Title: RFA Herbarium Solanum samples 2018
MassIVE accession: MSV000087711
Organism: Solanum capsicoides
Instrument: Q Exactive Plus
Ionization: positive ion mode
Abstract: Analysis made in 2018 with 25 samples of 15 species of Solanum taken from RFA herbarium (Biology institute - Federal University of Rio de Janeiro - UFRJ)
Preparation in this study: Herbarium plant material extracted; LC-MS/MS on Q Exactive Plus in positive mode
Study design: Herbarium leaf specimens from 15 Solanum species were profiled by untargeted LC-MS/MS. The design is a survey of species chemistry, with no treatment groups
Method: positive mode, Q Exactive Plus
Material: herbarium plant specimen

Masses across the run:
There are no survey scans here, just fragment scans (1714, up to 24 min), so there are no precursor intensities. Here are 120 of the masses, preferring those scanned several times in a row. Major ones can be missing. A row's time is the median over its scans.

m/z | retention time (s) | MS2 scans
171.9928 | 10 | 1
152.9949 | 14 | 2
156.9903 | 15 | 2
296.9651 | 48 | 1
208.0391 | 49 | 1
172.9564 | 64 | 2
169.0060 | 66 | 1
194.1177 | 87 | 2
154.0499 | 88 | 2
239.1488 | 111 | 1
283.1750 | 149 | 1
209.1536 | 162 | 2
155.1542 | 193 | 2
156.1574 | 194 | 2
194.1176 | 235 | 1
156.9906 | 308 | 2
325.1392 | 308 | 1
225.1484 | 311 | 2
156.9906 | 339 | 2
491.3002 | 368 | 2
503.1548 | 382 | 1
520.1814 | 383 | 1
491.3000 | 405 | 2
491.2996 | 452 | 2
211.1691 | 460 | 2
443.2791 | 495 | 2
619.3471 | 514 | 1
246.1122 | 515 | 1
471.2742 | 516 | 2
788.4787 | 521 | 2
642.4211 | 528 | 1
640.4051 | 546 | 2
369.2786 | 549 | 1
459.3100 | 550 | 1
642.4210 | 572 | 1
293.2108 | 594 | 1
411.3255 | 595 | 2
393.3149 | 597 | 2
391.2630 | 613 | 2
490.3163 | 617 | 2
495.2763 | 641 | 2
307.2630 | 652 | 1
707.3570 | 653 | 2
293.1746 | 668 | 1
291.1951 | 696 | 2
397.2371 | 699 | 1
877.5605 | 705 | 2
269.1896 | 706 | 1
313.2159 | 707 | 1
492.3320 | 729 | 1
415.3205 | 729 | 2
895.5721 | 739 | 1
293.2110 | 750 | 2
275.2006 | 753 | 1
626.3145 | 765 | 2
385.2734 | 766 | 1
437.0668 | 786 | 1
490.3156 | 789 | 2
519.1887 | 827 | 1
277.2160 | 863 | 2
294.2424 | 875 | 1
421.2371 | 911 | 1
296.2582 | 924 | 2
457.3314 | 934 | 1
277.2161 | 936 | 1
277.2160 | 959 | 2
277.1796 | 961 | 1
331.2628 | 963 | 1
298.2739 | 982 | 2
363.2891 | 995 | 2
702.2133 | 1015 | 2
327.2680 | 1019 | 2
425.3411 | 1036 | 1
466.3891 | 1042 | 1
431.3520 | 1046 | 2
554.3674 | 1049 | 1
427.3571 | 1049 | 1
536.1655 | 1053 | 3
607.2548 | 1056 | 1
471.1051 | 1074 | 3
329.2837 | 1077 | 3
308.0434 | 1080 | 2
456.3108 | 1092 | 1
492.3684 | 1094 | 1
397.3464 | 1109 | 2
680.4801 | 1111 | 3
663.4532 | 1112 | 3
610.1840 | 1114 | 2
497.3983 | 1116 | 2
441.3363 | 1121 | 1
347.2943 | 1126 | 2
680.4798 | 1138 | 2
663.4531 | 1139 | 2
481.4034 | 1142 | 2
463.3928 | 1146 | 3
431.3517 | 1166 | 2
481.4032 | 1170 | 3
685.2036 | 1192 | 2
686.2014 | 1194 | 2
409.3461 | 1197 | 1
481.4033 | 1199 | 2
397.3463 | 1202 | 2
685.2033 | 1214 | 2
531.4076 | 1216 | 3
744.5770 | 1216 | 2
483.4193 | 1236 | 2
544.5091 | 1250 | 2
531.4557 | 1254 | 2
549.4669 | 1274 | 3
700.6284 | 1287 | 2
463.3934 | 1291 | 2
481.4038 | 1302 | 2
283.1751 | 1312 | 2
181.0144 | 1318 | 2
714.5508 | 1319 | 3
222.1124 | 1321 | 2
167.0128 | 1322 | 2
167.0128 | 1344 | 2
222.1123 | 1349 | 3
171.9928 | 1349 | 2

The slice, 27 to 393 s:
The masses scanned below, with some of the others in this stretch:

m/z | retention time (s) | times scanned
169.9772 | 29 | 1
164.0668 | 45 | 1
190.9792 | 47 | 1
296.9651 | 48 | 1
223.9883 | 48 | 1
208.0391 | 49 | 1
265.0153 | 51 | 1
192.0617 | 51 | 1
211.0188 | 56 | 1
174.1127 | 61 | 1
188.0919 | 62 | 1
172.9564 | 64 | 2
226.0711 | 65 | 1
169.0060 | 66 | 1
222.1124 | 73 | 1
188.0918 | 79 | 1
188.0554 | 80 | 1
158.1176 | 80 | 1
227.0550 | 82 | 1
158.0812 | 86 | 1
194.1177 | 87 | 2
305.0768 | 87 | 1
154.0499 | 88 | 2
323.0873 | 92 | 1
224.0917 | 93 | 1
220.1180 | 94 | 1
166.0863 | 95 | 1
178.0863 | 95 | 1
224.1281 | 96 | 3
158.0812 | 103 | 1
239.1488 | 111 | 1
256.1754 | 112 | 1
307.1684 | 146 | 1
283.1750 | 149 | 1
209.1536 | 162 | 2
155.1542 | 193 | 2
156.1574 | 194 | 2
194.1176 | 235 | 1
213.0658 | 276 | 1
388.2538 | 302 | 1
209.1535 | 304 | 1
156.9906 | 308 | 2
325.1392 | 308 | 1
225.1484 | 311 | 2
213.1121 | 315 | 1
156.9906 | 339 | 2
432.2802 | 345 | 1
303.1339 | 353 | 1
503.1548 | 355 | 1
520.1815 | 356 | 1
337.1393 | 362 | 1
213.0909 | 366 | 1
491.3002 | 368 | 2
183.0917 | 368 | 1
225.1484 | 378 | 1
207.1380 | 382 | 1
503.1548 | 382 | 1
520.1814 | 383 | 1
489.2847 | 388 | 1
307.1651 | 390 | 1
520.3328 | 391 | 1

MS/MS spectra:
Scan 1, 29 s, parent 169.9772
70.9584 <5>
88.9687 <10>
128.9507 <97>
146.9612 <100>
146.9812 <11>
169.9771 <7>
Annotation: Reads as inorganic or metal-containing ion.

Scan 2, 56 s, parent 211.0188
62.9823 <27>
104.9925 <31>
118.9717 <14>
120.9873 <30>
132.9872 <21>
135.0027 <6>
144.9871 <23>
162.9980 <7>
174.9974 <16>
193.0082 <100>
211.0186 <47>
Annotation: Precursor loses H2O to 193.0082, 2 H2O to 174.9974. Tentative formulas, best first: C6H12O4PS+, score 0.44.

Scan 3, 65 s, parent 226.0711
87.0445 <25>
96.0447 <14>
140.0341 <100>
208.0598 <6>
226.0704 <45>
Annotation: The ion is C10H12NO5+.
Peak assignments: 87.0445 C4H7O2+; 96.0447 C5H6NO+; 140.0341 C6H6NO3+ loss of C4H6O2; 208.0598 C10H10NO4+ loss of H2O; 226.0704 precursor

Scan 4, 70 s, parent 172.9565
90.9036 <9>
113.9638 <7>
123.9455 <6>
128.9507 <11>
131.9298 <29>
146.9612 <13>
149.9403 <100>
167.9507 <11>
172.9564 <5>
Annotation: Reads as inorganic or metal-containing ion.

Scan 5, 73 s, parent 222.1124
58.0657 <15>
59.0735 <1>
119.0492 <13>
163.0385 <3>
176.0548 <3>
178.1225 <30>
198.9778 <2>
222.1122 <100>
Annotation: The ion is C12H16NO3+.
Peak assignments: 58.0657 C3H8N+; 119.0492 C8H7O+; 163.0385 C9H7O3+ loss of C3H9N; 178.1225 C11H16NO+ loss of CO2; 222.1122 precursor
Candidates for C12H16NO3 [M]+, with the chance of each: C[N+](C)(C)CC(=O)c1ccc(C(=O)O)cc1 (in silico) 0.09; C[N+](C)(C)C(C(=O)O)C(=O)c1ccccc1 (in silico) 0.07; other 0.84

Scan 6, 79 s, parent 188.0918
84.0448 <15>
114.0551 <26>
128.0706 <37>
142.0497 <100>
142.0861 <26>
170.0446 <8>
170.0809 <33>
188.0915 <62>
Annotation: Likely formula C8H13NO4 ([M+H]+, ion C8H14NO4+).
Peak assignments: 84.0448 C4H6NO+; 114.0551 C5H8NO2+ loss of C3H6O2; 128.0706 C6H10NO2+ loss of C2H4O2; 142.0497 C6H8NO3+ loss of C2H6O; 142.0861 C7H12NO2+ loss of CH2O2; 170.0809 C8H12NO3+ loss of H2O; 188.0915 precursor

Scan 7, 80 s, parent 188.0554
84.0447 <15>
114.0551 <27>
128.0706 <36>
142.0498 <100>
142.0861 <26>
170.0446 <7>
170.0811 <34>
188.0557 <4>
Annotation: The ion is C7H10NO5+. Class: Carboxylic acids and derivatives.
Peak assignments: 84.0447 C4H6NO+; 114.0551 C5H8NO2+ loss of C2H2O3; 142.0498 C6H8NO3+ loss of CH2O2; 170.0446 C7H8NO4+ loss of H2O; 188.0557 precursor
Candidates, with the chance of each: Macpca, O=C(O)CC(=O)NC1(C(=O)O)CC1 as [M+H]+ 0.24; CC(O)C(NC(=O)CC(=O)O)C(=O)O as [M+H-H2O]+ (in silico) 0.03; other 0.73

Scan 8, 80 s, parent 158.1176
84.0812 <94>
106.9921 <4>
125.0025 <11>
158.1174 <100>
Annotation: Likely formula C8H15NO2 ([M+H]+, ion C8H16NO2+). A better scan would help confirm this.
Peak assignments: 84.0812 C5H10N+ loss of C3H6O2; 158.1174 precursor

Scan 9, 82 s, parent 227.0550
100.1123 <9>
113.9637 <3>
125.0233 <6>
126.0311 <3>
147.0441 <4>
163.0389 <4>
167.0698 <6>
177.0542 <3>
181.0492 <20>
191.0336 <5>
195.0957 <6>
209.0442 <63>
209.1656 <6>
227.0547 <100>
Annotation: Likely formula C10H10O6 ([M+H]+, ion C10H11O6+).
Peak assignments: 125.0233 C6H5O3+; 147.0441 C9H7O2+ loss of CH4O4; 163.0389 C9H7O3+ loss of CH2O2 + H2O; 181.0492 C9H9O4+ loss of CH2O2; 191.0336 C10H7O4+ loss of 2 H2O; 209.0442 C10H9O5+ loss of H2O; 227.0547 precursor

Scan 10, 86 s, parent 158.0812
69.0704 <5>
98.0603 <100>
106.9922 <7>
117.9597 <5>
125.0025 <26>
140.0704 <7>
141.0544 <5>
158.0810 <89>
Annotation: Likely formula C7H11NO3 ([M+H]+, ion C7H12NO3+).
Peak assignments: 69.0704 C5H9+ loss of C2H3NO3; 98.0603 C5H8NO+ loss of C2H4O2; 140.0704 C7H10NO2+ loss of H2O; 141.0544 C7H9O3+ loss of NH3; 158.0810 precursor

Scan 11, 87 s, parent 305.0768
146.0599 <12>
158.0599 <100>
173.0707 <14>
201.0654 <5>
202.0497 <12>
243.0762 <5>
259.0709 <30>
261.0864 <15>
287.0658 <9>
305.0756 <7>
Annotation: Likely formula C14H12N2O6 ([M+H]+, ion C14H13N2O6+).
Peak assignments: 146.0599 C9H8NO+; 158.0599 C10H8NO+; 173.0707 C10H9N2O+; 201.0654 C11H9N2O2+; 202.0497 C11H8NO3+; 243.0762 C13H11N2O3+ loss of CH2O3; 259.0709 C13H11N2O4+ loss of CH2O2; 261.0864 C13H13N2O4+ loss of CO2; 287.0658 C14H11N2O5+ loss of H2O; 305.0756 precursor

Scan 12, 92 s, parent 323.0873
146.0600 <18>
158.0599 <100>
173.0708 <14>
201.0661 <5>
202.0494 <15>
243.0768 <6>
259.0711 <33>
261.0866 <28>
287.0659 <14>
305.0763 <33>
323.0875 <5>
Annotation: The ion is C14H15N2O7+. This ion alone may not settle the call.
Peak assignments: 146.0600 C9H8NO+; 158.0599 C10H8NO+; 173.0708 C10H9N2O+; 201.0661 C11H9N2O2+; 202.0494 C11H8NO3+; 243.0768 C13H11N2O3+ loss of CH4O4; 259.0711 C13H11N2O4+ loss of CH2O2 + H2O; 261.0866 C13H13N2O4+ loss of CH2O3; 287.0659 C14H11N2O5+ loss of 2 H2O; 305.0763 C14H13N2O6+ loss of H2O; 323.0875 precursor

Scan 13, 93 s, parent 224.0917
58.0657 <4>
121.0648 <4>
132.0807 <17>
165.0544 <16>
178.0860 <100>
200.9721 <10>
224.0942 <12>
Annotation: Likely formula C11H13NO4 ([M+H]+, ion C11H14NO4+). Class: Carboxylic acids and derivatives.
Peak assignments: 58.0657 C3H8N+; 121.0648 C8H9O+; 132.0807 C9H10N+ loss of C2H4O4; 165.0544 C9H9O3+ loss of C2H5NO; 178.0860 C10H12NO2+ loss of CH2O2; 224.0942 precursor

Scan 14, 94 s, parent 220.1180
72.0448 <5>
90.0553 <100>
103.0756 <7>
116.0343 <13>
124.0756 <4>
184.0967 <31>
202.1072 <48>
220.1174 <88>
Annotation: Putatively pantothenic acid (C9H17NO5, [M+H]+): C(O)C(C)(C)C(O)C(=O)NCCC(=O)O.
Peak assignments: 72.0448 C3H6NO+; 90.0553 C3H8NO2+; 103.0756 C5H11O2+; 116.0343 C4H6NO3+; 124.0756 C7H10NO+; 184.0967 C9H14NO3+ loss of 2 H2O; 202.1072 C9H16NO4+ loss of H2O; 220.1174 precursor

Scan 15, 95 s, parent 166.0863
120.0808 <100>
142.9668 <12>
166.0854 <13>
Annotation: The ion is C9H12NO2+. Class: Carboxylic acids and derivatives.
Peak assignments: 120.0808 C8H10N+ loss of CH2O2; 166.0854 precursor

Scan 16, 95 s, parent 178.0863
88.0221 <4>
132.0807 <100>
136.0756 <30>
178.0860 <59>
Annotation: The ion is C10H12NO2+.
Peak assignments: 132.0807 C9H10N+ loss of CH2O2; 136.0756 C8H10NO+ loss of C2H2O; 178.0860 precursor

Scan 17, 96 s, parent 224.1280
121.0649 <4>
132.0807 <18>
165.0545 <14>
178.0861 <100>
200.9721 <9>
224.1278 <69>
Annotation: The ion is C12H18NO3+.
Peak assignments: 121.0649 C8H9O+; 132.0807 C9H10N+ loss of C3H8O3; 165.0545 C9H9O3+ loss of C3H9N; 178.0861 C10H12NO2+ loss of C2H6O; 224.1278 precursor

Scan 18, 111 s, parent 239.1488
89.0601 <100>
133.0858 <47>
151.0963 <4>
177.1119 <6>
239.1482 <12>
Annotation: The ion is C10H23O6+.
Peak assignments: 89.0601 C4H9O2+; 133.0858 C6H13O3+; 151.0963 C6H15O4+ loss of C4H8O2; 177.1119 C8H17O4+ loss of C2H6O2; 239.1482 precursor

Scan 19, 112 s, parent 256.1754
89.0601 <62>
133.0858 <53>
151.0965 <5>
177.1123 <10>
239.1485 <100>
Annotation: Likely pentaethylene glycol, OCCOCCOCCOCCOCCO or a close isomer (C10H22O6, [M+NH4]+). Class: Organooxygen compounds.
Peak assignments: 89.0601 C4H9O2+; 133.0858 C6H13O3+; 151.0965 C6H15O4+; 177.1123 C8H17O4+; 239.1485 C10H23O6+ loss of NH3
Candidates for C10H22O6 [M+NH4]+, with the chance of each: pentaethylene glycol, OCCOCCOCCOCCOCCO 0.46; other 0.54

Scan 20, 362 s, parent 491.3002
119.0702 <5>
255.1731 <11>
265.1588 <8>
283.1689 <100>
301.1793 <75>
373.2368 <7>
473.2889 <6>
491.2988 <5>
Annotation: The ion is C28H43O7+.
Peak assignments: 119.0702 C5H11O3+; 265.1588 C19H21O+; 283.1689 C19H23O2+; 301.1793 C19H25O3+; 373.2368 C23H33O4+; 473.2889 C28H41O6+ loss of H2O; 491.2988 precursor

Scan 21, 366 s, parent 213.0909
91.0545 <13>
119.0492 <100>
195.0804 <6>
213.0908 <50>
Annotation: The ion is C14H13O2+.
Peak assignments: 91.0545 C7H7+; 119.0492 C8H7O+ loss of C6H6O; 195.0804 C14H11O+ loss of H2O; 213.0908 precursor

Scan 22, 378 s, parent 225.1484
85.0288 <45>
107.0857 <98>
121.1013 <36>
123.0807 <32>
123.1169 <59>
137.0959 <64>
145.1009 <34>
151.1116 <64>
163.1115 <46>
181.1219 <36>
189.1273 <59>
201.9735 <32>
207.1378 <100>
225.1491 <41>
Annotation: Likely formula C13H20O3 ([M+H]+, ion C13H21O3+).
Peak assignments: 85.0288 C4H5O2+; 107.0857 C8H11+; 123.0807 C8H11O+; 123.1169 C9H15+; 137.0959 C9H13O+ loss of C4H8O2; 145.1009 C11H13+; 151.1116 C10H15O+ loss of C3H6O2; 163.1115 C11H15O+ loss of C2H6O2; 181.1219 C11H17O2+ loss of C2H4O; 189.1273 C13H17O+ loss of 2 H2O; 207.1378 C13H19O2+ loss of H2O; 225.1491 precursor

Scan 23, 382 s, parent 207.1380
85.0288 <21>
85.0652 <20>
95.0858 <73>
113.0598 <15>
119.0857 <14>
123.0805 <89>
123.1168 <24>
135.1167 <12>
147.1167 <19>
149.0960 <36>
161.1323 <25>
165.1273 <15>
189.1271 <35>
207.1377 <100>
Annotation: Appears at about the same time as scan 22, and the two masses fit one molecule, C13H20O3, as [M+H]+ there and [M+H-H2O]+ here. So this ion is probably C13H19O2+.
Peak assignments: 85.0288 C4H5O2+; 85.0652 C5H9O+; 95.0858 C7H11+; 113.0598 C6H9O2+ loss of C7H10; 119.0857 C9H11+ loss of C4H8O2; 123.0805 C8H11O+ loss of C5H8O; 123.1168 C9H15+ loss of C4H4O2; 135.1167 C10H15+ loss of C3H4O2; 147.1167 C11H15+ loss of C2H4O2; 149.0960 C10H13O+ loss of C3H6O; 161.1323 C12H17+ loss of CH2O2; 165.1273 C11H17O+ loss of C2H2O; 189.1271 C13H17O+ loss of H2O; 207.1377 precursor

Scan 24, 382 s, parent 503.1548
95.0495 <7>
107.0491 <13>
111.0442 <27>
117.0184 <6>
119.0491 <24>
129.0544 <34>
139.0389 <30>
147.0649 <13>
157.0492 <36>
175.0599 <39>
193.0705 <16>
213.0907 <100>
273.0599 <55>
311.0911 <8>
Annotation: The ion is C25H27O11+.
Peak assignments: 95.0495 C6H7O+; 107.0491 C7H7O+; 111.0442 C6H7O2+; 117.0184 C4H5O4+; 119.0491 C8H7O+; 129.0544 C6H9O3+; 139.0389 C7H7O3+; 147.0649 C6H11O4+; 157.0492 C7H9O4+; 175.0599 C7H11O5+; 193.0705 C7H13O6+; 213.0907 C14H13O2+; 273.0599 C11H13O8+; 311.0911 C18H15O5+

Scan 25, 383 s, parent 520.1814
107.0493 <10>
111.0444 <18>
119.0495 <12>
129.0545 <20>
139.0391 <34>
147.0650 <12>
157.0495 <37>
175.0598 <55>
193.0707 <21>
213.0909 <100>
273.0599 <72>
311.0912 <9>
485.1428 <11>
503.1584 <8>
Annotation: Tentative composition C25H30NO11+.
Peak assignments: 107.0493 C7H7O+; 111.0444 C6H7O2+; 119.0495 C8H7O+; 129.0545 C6H9O3+; 139.0391 C7H7O3+; 147.0650 C6H11O4+; 157.0495 C7H9O4+; 175.0598 C7H11O5+; 193.0707 C7H13O6+; 213.0909 C14H13O2+; 273.0599 C11H13O8+; 311.0912 C18H15O5+; 485.1428 C25H25O10+ loss of H2O + NH3

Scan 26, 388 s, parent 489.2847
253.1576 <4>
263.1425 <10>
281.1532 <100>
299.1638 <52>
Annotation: Tentative composition C28H41O7+. Class: Steroids and steroid derivatives.
Peak assignments: 263.1425 C19H19O+; 281.1532 C19H21O2+; 299.1638 C19H23O3+
Candidates for C28H40O7 [M+H]+, with the chance of each: Viscosalactone B, CC1=C(CO)C(=O)OC(C(C)C2CCC3C4CC5OC56C(O)C(O)CC(=O)C6(C)C4CCC23C)C1 0.07; 2,3-Didehydrosomnifericin, CC1=C(CO)C(=O)OC(C(C)C2CCC3C4CC(O)C5(O)C(O)C=CC(=O)C5(C)C4CCC23C)C1 0.07; CC1=C(C)C(=O)OC(C(C)C2(O)CCC3C4CC(O)C5(O)C(O)C=CC(=O)C5(C)C4CCC32C)C1 0.06; other 0.80

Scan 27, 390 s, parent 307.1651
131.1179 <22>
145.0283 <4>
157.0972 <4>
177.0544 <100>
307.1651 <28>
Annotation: Putatively N-(4-acetamidobutyl)-3-(4-hydroxy-3-methoxyphenyl)prop-2-enamide (C16H22N2O4, [M+H]+): COc1cc(C=CC(=O)NCCCCNC(C)=O)ccc1O.
Peak assignments: 131.1179 C6H15N2O+; 145.0283 C9H5O2+; 157.0972 C7H13N2O2+; 177.0544 C10H9O3+ feruloyl acylium; 307.1651 precursor

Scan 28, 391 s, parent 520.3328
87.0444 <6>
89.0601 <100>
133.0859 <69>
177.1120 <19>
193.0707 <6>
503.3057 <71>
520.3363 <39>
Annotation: Tentative: undecaethylene glycol (C22H46O12, [M+NH4]+), OCCOCCOCCOCCOCCOCCOCCOCCOCCOCCOCCO, or a close isomer. (Organic oxygen compounds / Organooxygen compounds).
Peak assignments: 87.0444 C4H7O2+; 89.0601 C4H9O2+; 133.0859 C6H13O3+; 177.1120 C8H17O4+; 503.3057 C22H47O12+ loss of NH3; 520.3363 precursor

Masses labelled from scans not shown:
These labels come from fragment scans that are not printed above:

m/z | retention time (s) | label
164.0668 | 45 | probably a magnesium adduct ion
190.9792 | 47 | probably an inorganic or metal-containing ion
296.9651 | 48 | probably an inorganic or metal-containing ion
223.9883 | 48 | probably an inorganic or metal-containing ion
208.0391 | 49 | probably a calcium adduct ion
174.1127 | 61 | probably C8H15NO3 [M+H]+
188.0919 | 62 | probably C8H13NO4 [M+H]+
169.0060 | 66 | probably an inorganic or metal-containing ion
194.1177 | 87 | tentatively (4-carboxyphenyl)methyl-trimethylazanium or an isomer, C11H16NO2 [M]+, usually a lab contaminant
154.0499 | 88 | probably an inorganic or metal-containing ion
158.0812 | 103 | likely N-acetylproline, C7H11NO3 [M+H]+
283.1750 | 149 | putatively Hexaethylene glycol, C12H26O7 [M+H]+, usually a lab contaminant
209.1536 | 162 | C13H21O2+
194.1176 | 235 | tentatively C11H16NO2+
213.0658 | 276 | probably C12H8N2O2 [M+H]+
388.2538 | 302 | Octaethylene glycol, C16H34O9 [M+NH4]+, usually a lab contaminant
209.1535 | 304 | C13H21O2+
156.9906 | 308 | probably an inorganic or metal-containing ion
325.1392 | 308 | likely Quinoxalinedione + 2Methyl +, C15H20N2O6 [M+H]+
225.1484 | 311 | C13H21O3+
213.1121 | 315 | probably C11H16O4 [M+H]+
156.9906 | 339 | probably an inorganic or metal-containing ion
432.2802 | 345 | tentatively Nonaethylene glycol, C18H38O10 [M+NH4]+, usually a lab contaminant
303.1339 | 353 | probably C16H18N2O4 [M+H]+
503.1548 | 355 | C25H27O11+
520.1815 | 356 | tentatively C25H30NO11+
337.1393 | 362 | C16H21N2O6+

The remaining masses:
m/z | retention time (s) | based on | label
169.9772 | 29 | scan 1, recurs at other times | probably an inorganic or metal-containing ion (perhaps background, or a peak's tail)
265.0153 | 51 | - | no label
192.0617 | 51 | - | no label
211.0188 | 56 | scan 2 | no label
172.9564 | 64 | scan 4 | probably an inorganic or metal-containing ion
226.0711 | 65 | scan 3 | C10H12NO5+
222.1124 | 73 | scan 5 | C12H16NO3+
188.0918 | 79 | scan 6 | probably C8H13NO4 [M+H]+
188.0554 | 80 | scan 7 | C7H10NO5+
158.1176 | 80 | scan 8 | probably C8H15NO2 [M+H]+
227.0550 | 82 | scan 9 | probably C10H10O6 [M+H]+
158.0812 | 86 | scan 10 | probably C7H11NO3 [M+H]+
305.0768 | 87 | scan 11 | probably C14H12N2O6 [M+H]+
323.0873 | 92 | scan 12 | probably C14H15N2O7+
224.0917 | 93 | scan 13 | probably C11H13NO4 [M+H]+
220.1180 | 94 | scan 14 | putatively pantothenic acid, C9H17NO5 [M+H]+
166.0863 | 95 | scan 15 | C9H12NO2+
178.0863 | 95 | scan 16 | C10H12NO2+
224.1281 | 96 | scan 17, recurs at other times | C12H18NO3+ (perhaps background, or a peak's tail)
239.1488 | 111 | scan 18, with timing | probably [M+H]+ of the molecule that gives 256.1754 (likely pentaethylene glycol or an isomer), usually a lab contaminant
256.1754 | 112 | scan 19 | likely pentaethylene glycol or an isomer, C10H22O6 [M+NH4]+, usually a lab contaminant
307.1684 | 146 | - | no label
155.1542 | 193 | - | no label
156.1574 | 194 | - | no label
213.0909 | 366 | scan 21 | C14H13O2+
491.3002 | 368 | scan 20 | C28H43O7+
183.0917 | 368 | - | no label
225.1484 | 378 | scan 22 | probably C13H20O3 [M+H]+
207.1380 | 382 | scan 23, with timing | probably [M+H-H2O]+ of the molecule that gives 225.1484 (C13H20O3)
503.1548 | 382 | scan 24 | C25H27O11+
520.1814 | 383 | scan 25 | tentatively C25H30NO11+
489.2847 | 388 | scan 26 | tentatively C28H41O7+
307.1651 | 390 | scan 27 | putatively N-(4-acetamidobutyl)-3-(4-hydroxy-3-methoxyphenyl)prop-2-enamide, C16H22N2O4 [M+H]+
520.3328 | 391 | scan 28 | tentatively undecaethylene glycol or an isomer, C22H46O12 [M+NH4]+, usually a lab contaminant

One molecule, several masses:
- At 112 s, 2 masses probably come from one molecule, likely pentaethylene glycol or an isomer (C10H22O6), usually a lab contaminant: 256.1754 [M+NH4]+ and 239.1488 [M+H]+.
- At 378 s, 2 masses probably come from one molecule, C13H20O3: 225.1484 [M+H]+ and 207.1380 [M+H-H2O]+.